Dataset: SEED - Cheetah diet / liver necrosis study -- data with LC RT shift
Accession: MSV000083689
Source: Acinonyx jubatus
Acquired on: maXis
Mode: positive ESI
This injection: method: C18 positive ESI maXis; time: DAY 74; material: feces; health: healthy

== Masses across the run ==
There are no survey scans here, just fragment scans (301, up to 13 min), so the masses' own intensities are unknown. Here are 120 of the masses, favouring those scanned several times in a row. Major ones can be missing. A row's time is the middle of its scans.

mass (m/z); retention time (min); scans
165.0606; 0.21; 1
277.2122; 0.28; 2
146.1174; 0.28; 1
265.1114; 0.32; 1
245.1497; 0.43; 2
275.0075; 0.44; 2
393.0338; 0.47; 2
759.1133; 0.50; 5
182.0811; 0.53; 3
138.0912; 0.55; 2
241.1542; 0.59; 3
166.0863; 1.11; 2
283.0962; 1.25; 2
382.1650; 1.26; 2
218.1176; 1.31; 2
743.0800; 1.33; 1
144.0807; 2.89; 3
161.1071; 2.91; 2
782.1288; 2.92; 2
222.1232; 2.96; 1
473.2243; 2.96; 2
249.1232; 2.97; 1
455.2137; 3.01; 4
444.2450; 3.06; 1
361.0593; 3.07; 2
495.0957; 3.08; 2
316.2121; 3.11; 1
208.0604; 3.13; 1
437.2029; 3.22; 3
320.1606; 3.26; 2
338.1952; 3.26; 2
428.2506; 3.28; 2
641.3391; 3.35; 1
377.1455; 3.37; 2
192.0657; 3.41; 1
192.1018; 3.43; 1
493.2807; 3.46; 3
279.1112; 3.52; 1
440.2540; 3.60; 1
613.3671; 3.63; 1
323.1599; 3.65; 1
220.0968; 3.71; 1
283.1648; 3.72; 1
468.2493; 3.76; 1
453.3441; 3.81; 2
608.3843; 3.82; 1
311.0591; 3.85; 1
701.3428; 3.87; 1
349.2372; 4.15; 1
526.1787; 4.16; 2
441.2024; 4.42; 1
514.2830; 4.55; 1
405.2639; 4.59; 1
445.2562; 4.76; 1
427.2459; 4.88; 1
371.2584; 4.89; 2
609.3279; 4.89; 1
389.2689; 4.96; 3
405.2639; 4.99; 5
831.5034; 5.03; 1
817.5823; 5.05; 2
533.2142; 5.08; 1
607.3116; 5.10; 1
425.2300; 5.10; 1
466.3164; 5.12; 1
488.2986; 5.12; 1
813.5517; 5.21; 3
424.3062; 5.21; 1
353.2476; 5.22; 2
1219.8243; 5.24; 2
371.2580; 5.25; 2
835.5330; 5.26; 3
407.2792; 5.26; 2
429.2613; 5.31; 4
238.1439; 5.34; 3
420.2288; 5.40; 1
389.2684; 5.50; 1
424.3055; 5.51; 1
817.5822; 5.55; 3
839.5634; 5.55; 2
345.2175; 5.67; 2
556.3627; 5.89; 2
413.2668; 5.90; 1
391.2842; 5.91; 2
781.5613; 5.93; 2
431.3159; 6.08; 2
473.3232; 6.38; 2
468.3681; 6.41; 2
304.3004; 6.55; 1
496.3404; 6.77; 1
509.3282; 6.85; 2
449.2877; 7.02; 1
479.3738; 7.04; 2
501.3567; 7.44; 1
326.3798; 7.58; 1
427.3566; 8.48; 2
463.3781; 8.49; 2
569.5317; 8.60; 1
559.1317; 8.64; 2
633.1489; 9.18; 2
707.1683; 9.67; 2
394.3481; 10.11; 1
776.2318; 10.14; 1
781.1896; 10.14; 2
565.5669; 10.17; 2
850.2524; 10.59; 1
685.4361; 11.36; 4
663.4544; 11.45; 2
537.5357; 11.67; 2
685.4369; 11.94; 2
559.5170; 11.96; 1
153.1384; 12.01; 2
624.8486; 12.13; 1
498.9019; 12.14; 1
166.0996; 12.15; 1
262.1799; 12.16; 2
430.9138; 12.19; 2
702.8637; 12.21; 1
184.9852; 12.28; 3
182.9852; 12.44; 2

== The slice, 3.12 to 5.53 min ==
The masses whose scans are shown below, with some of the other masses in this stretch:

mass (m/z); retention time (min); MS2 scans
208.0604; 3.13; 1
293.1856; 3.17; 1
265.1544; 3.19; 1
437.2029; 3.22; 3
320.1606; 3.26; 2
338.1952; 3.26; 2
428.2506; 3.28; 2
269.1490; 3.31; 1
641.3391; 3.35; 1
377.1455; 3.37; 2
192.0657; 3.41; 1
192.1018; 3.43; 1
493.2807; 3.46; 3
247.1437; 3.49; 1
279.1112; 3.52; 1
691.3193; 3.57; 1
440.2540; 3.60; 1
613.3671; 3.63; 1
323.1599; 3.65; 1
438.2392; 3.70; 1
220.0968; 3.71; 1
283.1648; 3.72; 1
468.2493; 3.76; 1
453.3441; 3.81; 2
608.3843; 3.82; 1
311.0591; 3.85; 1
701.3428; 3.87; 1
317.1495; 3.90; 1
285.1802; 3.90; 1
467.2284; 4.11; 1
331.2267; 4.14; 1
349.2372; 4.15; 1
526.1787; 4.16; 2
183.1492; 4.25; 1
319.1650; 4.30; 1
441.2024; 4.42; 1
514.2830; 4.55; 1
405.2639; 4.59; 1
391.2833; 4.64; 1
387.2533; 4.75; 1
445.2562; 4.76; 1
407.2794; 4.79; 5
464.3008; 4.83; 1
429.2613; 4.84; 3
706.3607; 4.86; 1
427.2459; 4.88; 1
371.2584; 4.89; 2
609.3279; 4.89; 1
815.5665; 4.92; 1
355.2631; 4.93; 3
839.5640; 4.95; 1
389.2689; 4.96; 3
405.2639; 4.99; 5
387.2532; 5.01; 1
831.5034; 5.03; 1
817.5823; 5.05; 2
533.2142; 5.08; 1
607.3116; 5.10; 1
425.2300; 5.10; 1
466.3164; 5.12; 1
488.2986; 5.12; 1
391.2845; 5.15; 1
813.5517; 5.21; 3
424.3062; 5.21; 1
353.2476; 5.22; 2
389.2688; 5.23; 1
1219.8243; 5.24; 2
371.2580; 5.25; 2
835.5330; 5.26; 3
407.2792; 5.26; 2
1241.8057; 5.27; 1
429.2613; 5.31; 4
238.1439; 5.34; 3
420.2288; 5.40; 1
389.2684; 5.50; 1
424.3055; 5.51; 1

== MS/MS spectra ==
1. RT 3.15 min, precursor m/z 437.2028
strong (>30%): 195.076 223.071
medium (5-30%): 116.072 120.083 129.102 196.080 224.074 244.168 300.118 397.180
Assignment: Ion formula probably C20H29N4O7+.
Peak formulas, by exact mass: m/z 300.118 C12H18N3O6+ loss of C8H11NO | m/z 223.071 C10H11N2O4+ | m/z 195.076 C9H11N2O3+ | m/z 129.102 C6H13N2O+

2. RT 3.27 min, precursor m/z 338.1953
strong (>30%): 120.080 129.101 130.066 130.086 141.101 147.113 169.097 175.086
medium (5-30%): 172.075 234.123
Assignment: Low-mass fragments fit 147.113 C6H15N2O2+, 130.086 C6H12NO2+, 120.080 C8H10N+. Possible markers: 120.080 (phenylalanine immonium). Formula: undetermined. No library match.

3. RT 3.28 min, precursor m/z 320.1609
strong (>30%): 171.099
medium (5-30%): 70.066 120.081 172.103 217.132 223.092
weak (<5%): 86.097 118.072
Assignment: [M+H]+ of C16H21N3O4; a weak lead is Pro-Phe-Gly, O=C(O)CNC(=O)C(Cc1ccccc1)NC(=O)C1CCCN1 or something close to it. Class: Polypeptides.
Peak formulas, by exact mass: m/z 120.081 C8H10N+ | m/z 86.097 C5H12N+ | m/z 70.066 C4H8N+

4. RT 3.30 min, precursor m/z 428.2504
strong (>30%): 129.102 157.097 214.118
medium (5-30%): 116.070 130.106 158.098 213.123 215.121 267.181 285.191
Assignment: [M+H]+ of C19H33N5O6; a weak lead is CC(C)C(NC(=O)CN)C(=O)NCC(=O)NC(C(=O)N1CCCC1C(=O)O)C(C)C or something close to it. Class: Polypeptides.
Peak formulas, by exact mass: m/z 285.191 C13H25N4O3+ loss of C6H9NO3 | m/z 267.181 C13H23N4O2+ loss of C6H11NO4 | m/z 214.118 C9H16N3O3+ | m/z 213.123 C10H17N2O3+ | m/z 157.097 C7H13N2O2+ | m/z 129.102 C6H13N2O+ | m/z 116.070 C5H10NO2+

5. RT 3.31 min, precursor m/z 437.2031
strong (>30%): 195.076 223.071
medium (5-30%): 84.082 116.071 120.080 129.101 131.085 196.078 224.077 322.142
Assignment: Ion formula probably C20H29N4O7+.
Peak formulas, by exact mass: m/z 223.071 C10H11N2O4+ | m/z 195.076 C9H11N2O3+ | m/z 131.085 C10H11+ | m/z 129.101 C6H13N2O+ | m/z 116.071 C5H10NO2+

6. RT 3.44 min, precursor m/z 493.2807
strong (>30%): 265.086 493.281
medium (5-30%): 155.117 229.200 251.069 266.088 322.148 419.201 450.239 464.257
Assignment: C28H37N4O4+; most likely C28H36N4O4 as [M+H]+. No structure assigned.
Peak formulas, by exact mass: m/z 493.281 C28H37N4O4+ precursor | m/z 450.239 C26H32N3O4+ loss of C2H5N | m/z 265.086 C17H13O3+ | m/z 251.069 C16H11O3+
Candidates for C28H36N4O4 [M+H]+, with the chance of each: O=C1C2c3cc(ccc3OC2c2ccc(O)cc2)C2CC(O)=NCCCN1CCCCNCCCN2 (27%) | O=C1CC2NCCCNCCCCN(CCCN1)C(=O)C=Cc1ccc(O)c(c1)Oc1ccc2cc1 (15%) | O=C1CC2NCCCNCCCCN(CCCN1)C(=O)C1c3c(cccc32)OC1c1ccc(O)cc1 (14%) | not listed (44%)

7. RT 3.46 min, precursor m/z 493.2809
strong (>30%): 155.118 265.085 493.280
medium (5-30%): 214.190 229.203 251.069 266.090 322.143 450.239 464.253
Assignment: [M+H]+ of C28H36N4O4; a weak lead is O=C1C2c3cc(ccc3OC2c2ccc(O)cc2)C2CC(O)=NCCCN1CCCCNCCCN2 or something close to it.
Peak formulas, by exact mass: m/z 493.280 C28H37N4O4+ precursor | m/z 464.253 C27H34N3O4+ loss of CH3N | m/z 450.239 C26H32N3O4+ loss of C2H5N | m/z 322.143 C20H20NO3+ loss of C8H17N3O | m/z 265.085 C17H13O3+ | m/z 229.203 C11H25N4O+ | m/z 214.190 C11H24N3O+ | m/z 155.118 C8H15N2O+
Candidates for C28H36N4O4 [M+H]+, with the chance of each: O=C1C2c3cc(ccc3OC2c2ccc(O)cc2)C2CC(O)=NCCCN1CCCCNCCCN2 (35%) | O=C1CC2NCCCNCCCCN(CCCN1)C(=O)C=Cc1ccc(O)c(c1)Oc1ccc2cc1 (12%) | O=C1CC2NCCCNCCCCN(CCCN1)C(=O)C1c3c(cccc32)OC1c1ccc(O)cc1 (11%) | O=C1CC2NCCCCNCCCN(CCCN1)C(=O)C1c3cc2ccc3OC1c1ccc(O)cc1 (6%) | not listed (36%)

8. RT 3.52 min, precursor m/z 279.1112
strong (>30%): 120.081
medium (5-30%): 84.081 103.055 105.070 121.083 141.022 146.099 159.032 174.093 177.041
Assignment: Low-mass fragments fit 120.081 C8H10N+, 105.070 C8H9+, 103.055 C8H7+. Possible markers: 120.081 (phenylalanine immonium). Formula: undetermined. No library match.

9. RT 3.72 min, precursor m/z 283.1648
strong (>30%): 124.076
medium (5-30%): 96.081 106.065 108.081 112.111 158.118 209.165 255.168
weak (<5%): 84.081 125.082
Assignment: Composition C14H23N2O4+; not identified further. Class: Carboxylic acids and derivatives.
Peak formulas, by exact mass: m/z 209.165 C12H21N2O+ loss of C2H2O3 | m/z 124.076 C7H10NO+ loss of C7H13NO3 | m/z 112.111 C7H14N+ loss of C7H9NO4 | m/z 108.081 C7H10N+ loss of C7H13NO4 | m/z 106.065 C7H8N+ loss of C7H15NO4 | m/z 96.081 C6H10N+ loss of C8H13NO4 | m/z 84.081 C5H10N+ loss of C9H13NO4

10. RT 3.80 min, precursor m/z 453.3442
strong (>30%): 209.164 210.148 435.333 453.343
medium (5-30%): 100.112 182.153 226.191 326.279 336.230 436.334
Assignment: Composition C24H45N4O4+; not identified further.
Peak formulas, by exact mass: m/z 453.343 C24H45N4O4+ precursor | m/z 435.333 C24H43N4O3+ loss of H2O | m/z 326.279 C18H36N3O2+ loss of C6H9NO2 | m/z 226.191 C12H24N3O+ | m/z 210.148 C12H20NO2+ | m/z 209.164 C12H21N2O+ | m/z 182.153 C11H20NO+ | m/z 100.112 C6H14N+

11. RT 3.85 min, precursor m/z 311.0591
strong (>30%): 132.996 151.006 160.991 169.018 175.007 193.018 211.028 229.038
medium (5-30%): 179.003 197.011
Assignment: Probably not a sample metabolite as such: calcium adduct ion, CaC13H18NO3Cl+.

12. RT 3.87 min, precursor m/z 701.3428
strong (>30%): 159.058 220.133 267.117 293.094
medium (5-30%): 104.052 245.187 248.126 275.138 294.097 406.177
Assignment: Formula: undetermined. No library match.

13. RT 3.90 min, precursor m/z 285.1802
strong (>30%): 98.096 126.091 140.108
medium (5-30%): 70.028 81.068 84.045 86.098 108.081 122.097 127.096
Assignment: C14H25N2O4+; most likely C14H24N2O4 as [M+H]+. No structure assigned. Class: Carboxylic acids and derivatives.
Peak formulas, by exact mass: m/z 140.108 C8H14NO+ loss of C6H11NO3 | m/z 126.091 C7H12NO+ loss of C7H13NO3 | m/z 122.097 C8H12N+ loss of C6H13NO4 | m/z 108.081 C7H10N+ loss of C7H15NO4 | m/z 98.096 C6H12N+ loss of C8H13NO4 | m/z 84.045 C4H6NO+ | m/z 70.028 C3H4NO+

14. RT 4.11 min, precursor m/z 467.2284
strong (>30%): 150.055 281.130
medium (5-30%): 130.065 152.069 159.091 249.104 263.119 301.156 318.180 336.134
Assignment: Ion formula probably C25H31N4O5+.
Peak formulas, by exact mass: m/z 336.134 C19H18N3O3+ loss of C6H13NO2 | m/z 318.180 C17H24N3O3+ loss of C8H7NO2 | m/z 301.156 C17H21N2O3+ loss of C8H10N2O2 | m/z 263.119 C17H15N2O+ | m/z 159.091 C10H11N2+ | m/z 152.069 C6H8N4O+• | m/z 150.055 C8H8NO2+ | m/z 130.065 C9H8N+

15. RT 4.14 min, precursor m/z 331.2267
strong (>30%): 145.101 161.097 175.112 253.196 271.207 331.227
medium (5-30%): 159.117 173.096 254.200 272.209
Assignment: Composition C21H31O3+; not identified further.
Peak formulas, by exact mass: m/z 331.227 C21H31O3+ precursor | m/z 175.112 C12H15O+ loss of C9H16O2 | m/z 173.096 C12H13O+ loss of C9H18O2 | m/z 159.117 C12H15+ loss of C9H16O3 | m/z 145.101 C11H13+ loss of C10H18O3
Candidates for C21H30O3 [M+H]+, with the chance of each: CC(=O)OC1CCC2(C)C(CCC3C4=CCC(=O)C4(C)CCC32)C1 (11%) | CC(=O)OC1CCC2(C)C(CCC3C4=CC(=O)CC4(C)CCC32)C1 (7%) | CC(=O)OC1CCC2(C)C(CCC3C4CCC(=O)C(C)=C4CC32)C1 (5%) | CC(=O)OC1CCC2(C)C3=CC(=O)C4(C)CCCC4C3CCC2C1 (4%) | not listed (73%)

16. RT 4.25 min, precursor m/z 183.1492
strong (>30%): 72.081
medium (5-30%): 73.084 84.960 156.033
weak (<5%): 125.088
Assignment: C10H19N2O+; most likely C10H18N2O as [M+H]+. No structure assigned.
Peak formulas, by exact mass: m/z 72.081 C4H10N+ loss of C6H9NO

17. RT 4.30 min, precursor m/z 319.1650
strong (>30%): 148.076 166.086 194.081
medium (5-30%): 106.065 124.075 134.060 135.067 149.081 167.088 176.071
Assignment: C17H23N2O4+; most likely C17H22N2O4 as [M+H]+. No structure assigned.
Peak formulas, by exact mass: m/z 194.081 C10H12NO3+ loss of C7H11NO | m/z 176.071 C10H10NO2+ loss of C7H13NO2 | m/z 166.086 C9H12NO2+ loss of C8H11NO2 | m/z 148.076 C9H10NO+ loss of C8H13NO3 | m/z 135.067 C8H9NO+• | m/z 134.060 C8H8NO+ loss of C9H15NO3 | m/z 124.075 C7H10NO+ loss of C10H13NO3 | m/z 106.065 C7H8N+

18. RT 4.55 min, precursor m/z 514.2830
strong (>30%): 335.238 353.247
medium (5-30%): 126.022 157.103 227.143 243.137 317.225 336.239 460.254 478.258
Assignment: Composition C26H44NO7S+; not identified further.

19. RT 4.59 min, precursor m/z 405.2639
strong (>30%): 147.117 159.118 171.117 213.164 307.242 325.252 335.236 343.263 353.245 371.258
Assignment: Composition C24H37O5+; not identified further. Class: Steroids and steroid derivatives.
Peak formulas, by exact mass: m/z 343.263 C23H35O2+ loss of CH2O3 | m/z 325.252 C23H33O+ loss of CH4O4 | m/z 307.242 C23H31+ | m/z 213.164 C16H21+ loss of C8H16O5 | m/z 171.117 C13H15+ | m/z 159.118 C12H15+ | m/z 147.117 C11H15+

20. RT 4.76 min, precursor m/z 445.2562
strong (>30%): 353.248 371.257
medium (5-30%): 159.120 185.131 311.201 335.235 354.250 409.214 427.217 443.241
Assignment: C24H38NaO6+; most likely C24H38O6 as [M+Na]+. No structure assigned.
Peak formulas, by exact mass: m/z 371.257 C24H35O3+ | m/z 353.248 C24H33O2+ | m/z 335.235 C22H32NaO+ loss of C2H6O5 | m/z 311.201 C21H27O2+

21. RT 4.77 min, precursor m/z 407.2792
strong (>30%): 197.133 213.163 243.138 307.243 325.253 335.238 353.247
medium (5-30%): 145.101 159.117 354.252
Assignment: Putatively 3-alpha-7-beta-12-keto (C24H38O5, [M+H]+): CC(CCC(=O)O)C1CCC2C3C(O)CC4CC(O)CCC4(C)C3CC(=O)C12C. Compound class: Steroids and steroid derivatives.
Peak formulas, by exact mass: m/z 353.247 C24H33O2+ loss of 3 H2O | m/z 335.238 C24H31O+ | m/z 325.253 C23H33O+ | m/z 213.163 C16H21+ loss of C8H18O5 | m/z 197.133 C15H17+ | m/z 159.117 C12H15+ | m/z 145.101 C11H13+

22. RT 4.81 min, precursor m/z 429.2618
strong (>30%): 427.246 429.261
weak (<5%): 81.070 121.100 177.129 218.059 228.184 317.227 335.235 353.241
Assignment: Comes out with scan 21, and the two masses fit one molecule, C24H38O5, as [M+H]+ there and [M+Na]+ here. So this ion is probably C24H38NaO5+.

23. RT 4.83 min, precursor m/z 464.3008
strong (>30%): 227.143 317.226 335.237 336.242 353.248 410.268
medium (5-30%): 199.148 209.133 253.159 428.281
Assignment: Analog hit: glycocholic acid | CC(CCC(=O)NCC(=O)O)C1CCC2C3C(O)CC4CC(O)CCC4(C)C3CC(O)C12C | [M+H]+ | delta -2.0157 | -H2. 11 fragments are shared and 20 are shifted. Likely C26H41NO6, observed as [M+H]+. The formula is firmer than the structure.
Peak formulas, by exact mass: m/z 428.281 C26H38NO4+ loss of 2 H2O | m/z 410.268 C26H36NO3+ loss of 3 H2O | m/z 353.248 C24H33O2+ | m/z 335.237 C24H31O+ | m/z 317.226 C24H29+ | m/z 253.159 C18H21O+ | m/z 227.143 C16H19O+ | m/z 209.133 C16H17+ | m/z 199.148 C15H19+

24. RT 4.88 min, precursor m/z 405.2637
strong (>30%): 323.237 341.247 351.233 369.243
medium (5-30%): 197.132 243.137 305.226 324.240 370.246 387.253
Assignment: C24H37O5+; most likely C24H36O5 as [M+H]+. No structure assigned. Class: Steroids and steroid derivatives.
Peak formulas, by exact mass: m/z 387.253 C24H35O4+ loss of H2O | m/z 369.243 C24H33O3+ loss of 2 H2O | m/z 341.247 C23H33O2+ loss of CH2O2 + H2O | m/z 323.237 C23H31O+ | m/z 305.226 C23H29+ | m/z 243.137 C16H19O2+ loss of C8H18O3 | m/z 197.132 C15H17+
Candidates for C24H36O5 [M+H]+, with the chance of each: 7beta-hydroxy-3,12-dioxo-5beta-cholan-24-oate, CC(CCC(=O)O)C1CCC2C3C(O)CC4CC(=O)CCC4(C)C3CC(=O)C12C (9%) | 3alpha-Hydroxy-11,12-dioxo-5beta-cholan-24-oic Acid, CC(CCC(=O)O)C1CCC2C3CCC4CC(O)CCC4(C)C3C(=O)C(=O)C12C (4%) | not listed (87%)

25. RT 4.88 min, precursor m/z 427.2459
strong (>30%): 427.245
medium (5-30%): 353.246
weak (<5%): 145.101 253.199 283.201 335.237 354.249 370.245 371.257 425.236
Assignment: Ion formula probably C24H36NaO5+.
Peak formulas, by exact mass: m/z 427.245 C24H36NaO5+ precursor | m/z 335.237 C24H31O+ | m/z 145.101 C11H13+

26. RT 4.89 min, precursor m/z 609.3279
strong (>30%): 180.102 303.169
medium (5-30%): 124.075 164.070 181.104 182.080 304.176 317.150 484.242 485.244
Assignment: C33H45N4O7+; most likely C33H44N4O7 as [M+H]+. No structure assigned.
Peak formulas, by exact mass: m/z 317.150 C17H21N2O4+ | m/z 304.176 C14H26NO6+ | m/z 303.169 C17H23N2O3+ | m/z 182.080 C9H12NO3+ | m/z 180.102 C10H14NO2+ | m/z 164.070 C9H10NO2+ | m/z 124.075 C7H10NO+

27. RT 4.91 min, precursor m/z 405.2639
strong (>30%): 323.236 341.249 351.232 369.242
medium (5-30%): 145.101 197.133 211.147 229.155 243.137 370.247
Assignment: C24H37O5+; most likely C24H36O5 as [M+H]+. No structure assigned.

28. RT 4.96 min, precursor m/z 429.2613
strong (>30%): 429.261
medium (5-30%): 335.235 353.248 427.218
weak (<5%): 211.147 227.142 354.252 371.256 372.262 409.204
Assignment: Elutes with scan 21, and together they fit one molecule, C24H38O5, as [M+H]+ there and [M+Na]+ here. That would make the ion C24H38NaO5+.

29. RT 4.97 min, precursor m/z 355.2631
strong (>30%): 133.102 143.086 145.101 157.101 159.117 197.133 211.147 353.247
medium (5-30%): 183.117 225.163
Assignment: Composition C24H35O2+; not identified further. Class: Steroids and steroid derivatives. Possibly formed in the source.
Peak formulas, by exact mass: m/z 225.163 C17H21+ loss of C7H14O2 | m/z 211.147 C16H19+ loss of C8H16O2 | m/z 197.133 C15H17+ loss of C9H18O2 | m/z 183.117 C14H15+ loss of C10H20O2 | m/z 159.117 C12H15+ loss of C12H20O2 | m/z 157.101 C12H13+ loss of C12H22O2 | m/z 145.101 C11H13+ | m/z 143.086 C11H11+ | m/z 133.102 C10H13+

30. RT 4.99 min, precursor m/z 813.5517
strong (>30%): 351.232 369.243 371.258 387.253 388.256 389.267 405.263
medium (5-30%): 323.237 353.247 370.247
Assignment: Ion formula probably C48H77O10+.
Peak formulas, by exact mass: m/z 405.263 C24H37O5+ | m/z 389.267 C24H37O4+ | m/z 387.253 C24H35O4+ | m/z 371.258 C24H35O3+ | m/z 369.243 C24H33O3+ | m/z 353.247 C24H33O2+ | m/z 351.232 C24H31O2+ | m/z 323.237 C23H31O+

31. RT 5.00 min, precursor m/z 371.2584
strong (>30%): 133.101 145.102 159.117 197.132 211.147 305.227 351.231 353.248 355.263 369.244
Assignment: [M+H-2H2O]+ of C24H38O5; probably 3-Dehydrocholic acid, CC(CCC(=O)O)C1CCC2C3C(O)CC4CC(=O)CCC4(C)C3CC(O)C12C or a near isomer. Class: Steroids and steroid derivatives.
Peak formulas, by exact mass: m/z 353.248 C24H33O2+ loss of H2O | m/z 305.227 C23H29+ | m/z 211.147 C16H19+ loss of C8H16O3 | m/z 197.132 C15H17+ loss of C9H18O3 | m/z 159.117 C12H15+ | m/z 145.102 C11H13+ | m/z 133.101 C10H13+
Candidates for C24H38O5 [M+H-2H2O]+, with the chance of each: 3-Dehydrocholic acid, CC(CCC(=O)O)C1CCC2C3C(O)CC4CC(=O)CCC4(C)C3CC(O)C12C (28%) | CC(CCC(=O)O)C1CCC2C3CCC4CC(O)CC(=O)C4(C)C3CC(O)C12C (7%) | not listed (65%)

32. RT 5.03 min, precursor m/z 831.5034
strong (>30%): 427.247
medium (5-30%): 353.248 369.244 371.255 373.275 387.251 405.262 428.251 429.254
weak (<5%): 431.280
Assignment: Appears at about the same time as scan 24, and together they fit one molecule, C24H36O5, as [M+H]+ there and [2M+Na]+ here. That would make the ion C48H72NaO10+.
Peak formulas, by exact mass: m/z 405.262 C24H37O5+ | m/z 373.275 C24H37O3+ | m/z 371.255 C22H36NaO3+ | m/z 353.248 C24H33O2+

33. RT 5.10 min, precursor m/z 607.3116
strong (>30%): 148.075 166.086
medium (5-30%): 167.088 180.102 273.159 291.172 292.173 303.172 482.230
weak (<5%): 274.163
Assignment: C33H43N4O7+; most likely C33H42N4O7 as [M+H]+. No structure assigned.
Peak formulas, by exact mass: m/z 291.172 C19H21N3+• | m/z 273.159 C16H21N2O2+ | m/z 180.102 C10H14NO2+ | m/z 166.086 C9H12NO2+ | m/z 148.075 C9H10NO+

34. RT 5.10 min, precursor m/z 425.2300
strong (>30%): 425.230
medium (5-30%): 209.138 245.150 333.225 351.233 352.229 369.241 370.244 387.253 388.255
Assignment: Ion formula probably C24H34NaO5+. Another ion of the same compound would help confirm this.

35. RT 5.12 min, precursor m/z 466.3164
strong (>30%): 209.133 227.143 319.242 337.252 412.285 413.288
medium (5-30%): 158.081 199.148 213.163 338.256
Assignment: Putatively glycocholic acid (C26H43NO6, [M+H]+): CC(CCC(=O)NCC(=O)O)C1CCC2C3C(O)CC4CC(O)CCC4(C)C3CC(O)C12C. Belongs to Lipids and lipid-like molecules / Steroids and steroid derivatives.
Peak formulas, by exact mass: m/z 412.285 C26H38NO3+ loss of 3 H2O | m/z 337.252 C24H33O+ | m/z 319.242 C24H31+ | m/z 227.143 C16H19O+ | m/z 213.163 C16H21+ | m/z 209.133 C16H17+ | m/z 199.148 C15H19+ | m/z 158.081 C7H12NO3+ (*C(C)CCC(=O)NCC(=O)O)

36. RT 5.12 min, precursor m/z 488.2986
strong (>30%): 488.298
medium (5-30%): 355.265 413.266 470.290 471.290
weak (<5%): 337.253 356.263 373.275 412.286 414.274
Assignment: Appears at about the same time as scan 35, and the two masses fit one molecule, C26H43NO6, as [M+H]+ there and [M+Na]+ here. That would make the ion C26H43NNaO6+.

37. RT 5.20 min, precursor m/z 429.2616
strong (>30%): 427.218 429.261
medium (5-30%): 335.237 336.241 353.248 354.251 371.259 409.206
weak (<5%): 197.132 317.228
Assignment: Composition C24H38NaO5+; not identified further.

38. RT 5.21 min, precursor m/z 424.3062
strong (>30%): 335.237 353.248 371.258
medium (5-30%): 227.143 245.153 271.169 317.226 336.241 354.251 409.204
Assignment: [M+NH4]+ of C24H38O5; best candidate, uncertain: 7-Ketodeoxycholic acid, CC(CCC(=O)O)C1CCC2C3C(=O)CC4CC(O)CCC4(C)C3CC(O)C12C. Class: Steroids and steroid derivatives.
Peak formulas, by exact mass: m/z 371.258 C24H35O3+ loss of 2 H2O + NH3 | m/z 353.248 C24H33O2+ | m/z 335.237 C24H31O+ | m/z 227.143 C16H19O+
Candidates for C24H38O5 [M+NH4]+, with the chance of each: 7-Ketodeoxycholic acid, CC(CCC(=O)O)C1CCC2C3C(=O)CC4CC(O)CCC4(C)C3CC(O)C12C (66%) | not listed (34%)

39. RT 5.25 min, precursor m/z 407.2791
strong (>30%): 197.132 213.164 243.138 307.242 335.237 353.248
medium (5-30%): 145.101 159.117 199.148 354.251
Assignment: Comes out with scan 38, and together they fit one molecule, C24H38O5, as [M+NH4]+ there and [M+H]+ here. Going by this scan only: [M+H]+, C24H38O5, CC(CCC(=O)O)C1CCC2C3C(O)CC4CC(O)CCC4(C)C3CC(=O)C12C, 3-alpha-7-beta-12-keto [level 2].
Peak formulas, by exact mass: m/z 353.248 C24H33O2+ loss of 3 H2O | m/z 335.237 C24H31O+ | m/z 307.242 C23H31+ | m/z 213.164 C16H21+ loss of C8H18O5 | m/z 199.148 C15H19+ | m/z 197.132 C15H17+ | m/z 159.117 C12H15+ | m/z 145.101 C11H13+

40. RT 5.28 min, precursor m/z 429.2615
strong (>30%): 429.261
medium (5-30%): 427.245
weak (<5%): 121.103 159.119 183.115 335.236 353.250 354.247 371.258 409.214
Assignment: Elutes with scan 39, and together they fit one molecule, C24H38O5, as [M+H]+ there and [M+Na]+ here. The ion is then C24H38NaO5+.

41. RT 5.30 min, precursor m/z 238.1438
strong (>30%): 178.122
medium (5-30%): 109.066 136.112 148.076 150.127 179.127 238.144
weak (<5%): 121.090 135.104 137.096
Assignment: C13H20NO3+; most likely C13H19NO3 as [M+H]+. No structure assigned.
Peak formulas, by exact mass: m/z 238.144 C13H20NO3+ precursor | m/z 178.122 C11H16NO+ loss of C2H4O2 | m/z 150.127 C10H16N+ loss of C3H4O3 | m/z 148.076 C9H10NO+ loss of C4H10O2 | m/z 136.112 C9H14N+ loss of C4H6O3 | m/z 109.066 C7H9O+ loss of C6H11NO2

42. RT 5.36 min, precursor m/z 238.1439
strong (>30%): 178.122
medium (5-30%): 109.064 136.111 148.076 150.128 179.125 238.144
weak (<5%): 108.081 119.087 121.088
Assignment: C13H20NO3+; most likely C13H19NO3 as [M+H]+. No structure assigned.
Peak formulas, by exact mass: m/z 238.144 C13H20NO3+ precursor | m/z 178.122 C11H16NO+ loss of C2H4O2 | m/z 150.128 C10H16N+ loss of C3H4O3 | m/z 148.076 C9H10NO+ loss of C4H10O2 | m/z 136.111 C9H14N+ loss of C4H6O3 | m/z 109.064 C7H9O+ loss of C6H11NO2 | m/z 108.081 C7H10N+ loss of C6H10O3

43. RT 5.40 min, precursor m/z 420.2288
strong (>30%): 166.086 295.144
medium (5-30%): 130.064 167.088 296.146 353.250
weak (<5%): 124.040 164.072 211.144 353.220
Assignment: Ion formula probably C25H30N3O3+.
Peak formulas, by exact mass: m/z 295.144 C18H19N2O2+ loss of C7H11NO | m/z 211.144 C11H19N2O2+ | m/z 166.086 C9H12NO2+ | m/z 130.064 C9H8N+

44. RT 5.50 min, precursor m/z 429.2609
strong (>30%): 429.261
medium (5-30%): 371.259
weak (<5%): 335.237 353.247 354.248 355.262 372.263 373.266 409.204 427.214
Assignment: This mass peaks at the same time as that of scan 39, and the two masses fit one molecule, C24H38O5, as [M+H]+ there and [M+Na]+ here. Going by this scan only: [M+Na]+ of C24H38O5; best candidate, uncertain: 7-Ketodeoxycholic acid, CC(CCC(=O)O)C1CCC2C3C(=O)CC4CC(O)CCC4(C)C3CC(O)C12C.
Peak formulas, by exact mass: m/z 429.261 C24H38NaO5+ precursor | m/z 371.259 C24H35O3+ | m/z 353.247 C24H33O2+ | m/z 335.237 C24H31O+
Candidates for C24H38O5 [M+Na]+, with the chance of each: 7-Ketodeoxycholic acid, CC(CCC(=O)O)C1CCC2C3C(=O)CC4CC(O)CCC4(C)C3CC(O)C12C (52%) | CC(CCC(=O)O)C1CCC2C3C(=O)C(O)C4CC(O)CCC4(C)C3CCC12C (7%) | CC(CCC(=O)O)C1CCC2C3C(=O)CC4CC(O)CCC4(C)C3C(O)CC12C (6%) | not listed (35%)

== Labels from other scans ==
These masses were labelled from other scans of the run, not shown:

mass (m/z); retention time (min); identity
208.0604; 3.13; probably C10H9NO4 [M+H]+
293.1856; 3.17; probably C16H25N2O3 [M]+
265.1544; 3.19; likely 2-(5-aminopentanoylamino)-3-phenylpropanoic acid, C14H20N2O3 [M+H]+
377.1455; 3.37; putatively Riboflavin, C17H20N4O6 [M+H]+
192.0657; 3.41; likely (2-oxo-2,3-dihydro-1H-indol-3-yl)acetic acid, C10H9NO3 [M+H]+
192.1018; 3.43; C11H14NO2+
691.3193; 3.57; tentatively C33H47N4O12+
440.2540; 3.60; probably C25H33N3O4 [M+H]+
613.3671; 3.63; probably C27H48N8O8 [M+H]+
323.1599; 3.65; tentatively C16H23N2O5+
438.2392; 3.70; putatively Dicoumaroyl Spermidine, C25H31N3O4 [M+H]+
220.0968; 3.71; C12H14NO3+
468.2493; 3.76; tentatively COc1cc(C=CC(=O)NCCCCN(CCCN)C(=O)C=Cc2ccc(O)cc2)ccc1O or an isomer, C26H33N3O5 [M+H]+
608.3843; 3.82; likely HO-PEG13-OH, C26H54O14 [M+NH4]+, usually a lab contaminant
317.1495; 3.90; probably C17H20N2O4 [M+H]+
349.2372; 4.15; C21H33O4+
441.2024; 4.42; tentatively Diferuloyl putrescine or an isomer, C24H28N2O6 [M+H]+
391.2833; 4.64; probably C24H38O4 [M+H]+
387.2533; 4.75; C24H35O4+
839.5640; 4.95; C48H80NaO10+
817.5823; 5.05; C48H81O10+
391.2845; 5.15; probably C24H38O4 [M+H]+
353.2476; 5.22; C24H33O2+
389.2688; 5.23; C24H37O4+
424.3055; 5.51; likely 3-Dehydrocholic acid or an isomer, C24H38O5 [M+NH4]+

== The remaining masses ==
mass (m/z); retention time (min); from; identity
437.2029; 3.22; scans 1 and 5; tentatively C20H29N4O7+
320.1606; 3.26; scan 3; tentatively Pro-Phe-Gly or an isomer, C16H21N3O4 [M+H]+
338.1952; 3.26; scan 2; unknown
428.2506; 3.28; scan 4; tentatively CC(C)C(NC(=O)CN)C(=O)NCC(=O)NC(C(=O)N1CCCC1C(=O)O)C(C)C or an isomer, C19H33N5O6 [M+H]+
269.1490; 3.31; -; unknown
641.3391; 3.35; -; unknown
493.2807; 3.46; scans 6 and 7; tentatively O=C1C2c3cc(ccc3OC2c2ccc(O)cc2)C2CC(O)=NCCCN1CCCCNCCCN2 or an isomer, C28H36N4O4 [M+H]+
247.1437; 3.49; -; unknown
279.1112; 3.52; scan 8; unknown
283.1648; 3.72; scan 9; C14H23N2O4+
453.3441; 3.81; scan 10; C24H45N4O4+
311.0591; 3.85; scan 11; probably a calcium adduct ion
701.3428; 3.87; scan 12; unknown
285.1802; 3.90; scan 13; probably C14H24N2O4 [M+H]+
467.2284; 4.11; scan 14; tentatively C25H31N4O5+
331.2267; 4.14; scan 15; C21H31O3+
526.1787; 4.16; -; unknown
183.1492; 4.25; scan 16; probably C10H18N2O [M+H]+
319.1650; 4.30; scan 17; probably C17H22N2O4 [M+H]+
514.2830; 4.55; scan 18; probably C26H44NO7S+
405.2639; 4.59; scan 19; C24H37O5+
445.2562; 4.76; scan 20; probably C24H38O6 [M+Na]+
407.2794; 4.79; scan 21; putatively 3-alpha-7-beta-12-keto, C24H38O5 [M+H]+
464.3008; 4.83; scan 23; probably C26H41NO6 [M+H]+
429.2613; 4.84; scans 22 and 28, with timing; probably [M+Na]+ of the molecule that gives 407.2794 (putatively 3-alpha-7-beta-12-keto)
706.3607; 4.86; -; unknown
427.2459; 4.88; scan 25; tentatively C24H36NaO5+
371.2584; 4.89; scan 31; likely 3-Dehydrocholic acid or an isomer, C24H38O5 [M+H-2H2O]+
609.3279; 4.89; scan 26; probably C33H44N4O7 [M+H]+
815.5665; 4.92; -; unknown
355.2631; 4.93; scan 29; C24H35O2+
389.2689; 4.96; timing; probably [M+H-H2O]+ of the molecule that gives 371.2584 (likely 3-Dehydrocholic acid or an isomer)
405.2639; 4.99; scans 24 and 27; probably C24H36O5 [M+H]+
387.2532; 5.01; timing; probably [M+H-H2O]+ of the molecule that gives 405.2639 (C24H36O5)
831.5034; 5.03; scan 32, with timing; probably [2M+Na]+ of the molecule that gives 405.2639 (C24H36O5)
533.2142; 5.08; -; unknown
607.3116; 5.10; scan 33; probably C33H42N4O7 [M+H]+
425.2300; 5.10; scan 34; tentatively C24H34NaO5+
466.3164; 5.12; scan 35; putatively glycocholic acid, C26H43NO6 [M+H]+
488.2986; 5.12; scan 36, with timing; probably [M+Na]+ of the molecule that gives 466.3164 (putatively glycocholic acid)
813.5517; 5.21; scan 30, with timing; probably [2M+H]+ of the molecule that gives 407.2792 (putatively 3-alpha-7-beta-12-keto)
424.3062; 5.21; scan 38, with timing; tentatively 7-Ketodeoxycholic acid, C24H38O5 [M+NH4]+, though it may just be [M+NH4]+ of the molecule that gives 407.2792 (putatively 3-alpha-7-beta-12-keto)
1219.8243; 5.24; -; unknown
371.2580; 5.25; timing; probably [M+H-2H2O]+ of the molecule that gives 407.2792 (putatively 3-alpha-7-beta-12-keto)
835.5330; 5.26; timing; probably [2M+Na]+ of the molecule that gives 407.2792 (putatively 3-alpha-7-beta-12-keto)
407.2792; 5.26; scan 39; putatively 3-alpha-7-beta-12-keto, C24H38O5 [M+H]+
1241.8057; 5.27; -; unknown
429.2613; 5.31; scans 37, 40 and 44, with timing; tentatively 7-Ketodeoxycholic acid, C24H38O5 [M+Na]+, though it may just be [M+Na]+ of the molecule that gives 407.2792 (putatively 3-alpha-7-beta-12-keto)
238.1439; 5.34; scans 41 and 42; probably C13H19NO3 [M+H]+
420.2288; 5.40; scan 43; tentatively C25H30N3O3+
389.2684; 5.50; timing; probably [M+H-H2O]+ of the molecule that gives 424.3055 (likely 3-Dehydrocholic acid or an isomer)

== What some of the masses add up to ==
- At 4.79 min, 2 masses probably come from one molecule, putatively 3-alpha-7-beta-12-keto (C24H38O5): 407.2794 [M+H]+ and 429.2613 [M+Na]+.
- At 4.89 min, 2 masses probably come from one molecule, likely 3-Dehydrocholic acid or an isomer (C24H38O5): 371.2584 [M+H-2H2O]+ and 389.2689 [M+H-H2O]+.
- At 4.99 min, 3 masses probably come from one molecule, C24H36O5: 405.2639 [M+H]+, 387.2532 [M+H-H2O]+ and 831.5034 [2M+Na]+.
- At 5.12 min, 2 masses probably come from one molecule, putatively glycocholic acid (C26H43NO6): 466.3164 [M+H]+ and 488.2986 [M+Na]+.
- At 5.26 min, 4 masses probably come from one molecule, putatively 3-alpha-7-beta-12-keto (C24H38O5): 407.2792 [M+H]+, 371.2580 [M+H-2H2O]+, 813.5517 [2M+H]+ and 835.5330 [2M+Na]+.
- At 5.51 min, 2 masses probably come from one molecule, likely 3-Dehydrocholic acid or an isomer (C24H38O5): 424.3055 [M+NH4]+ and 389.2684 [M+H-H2O]+.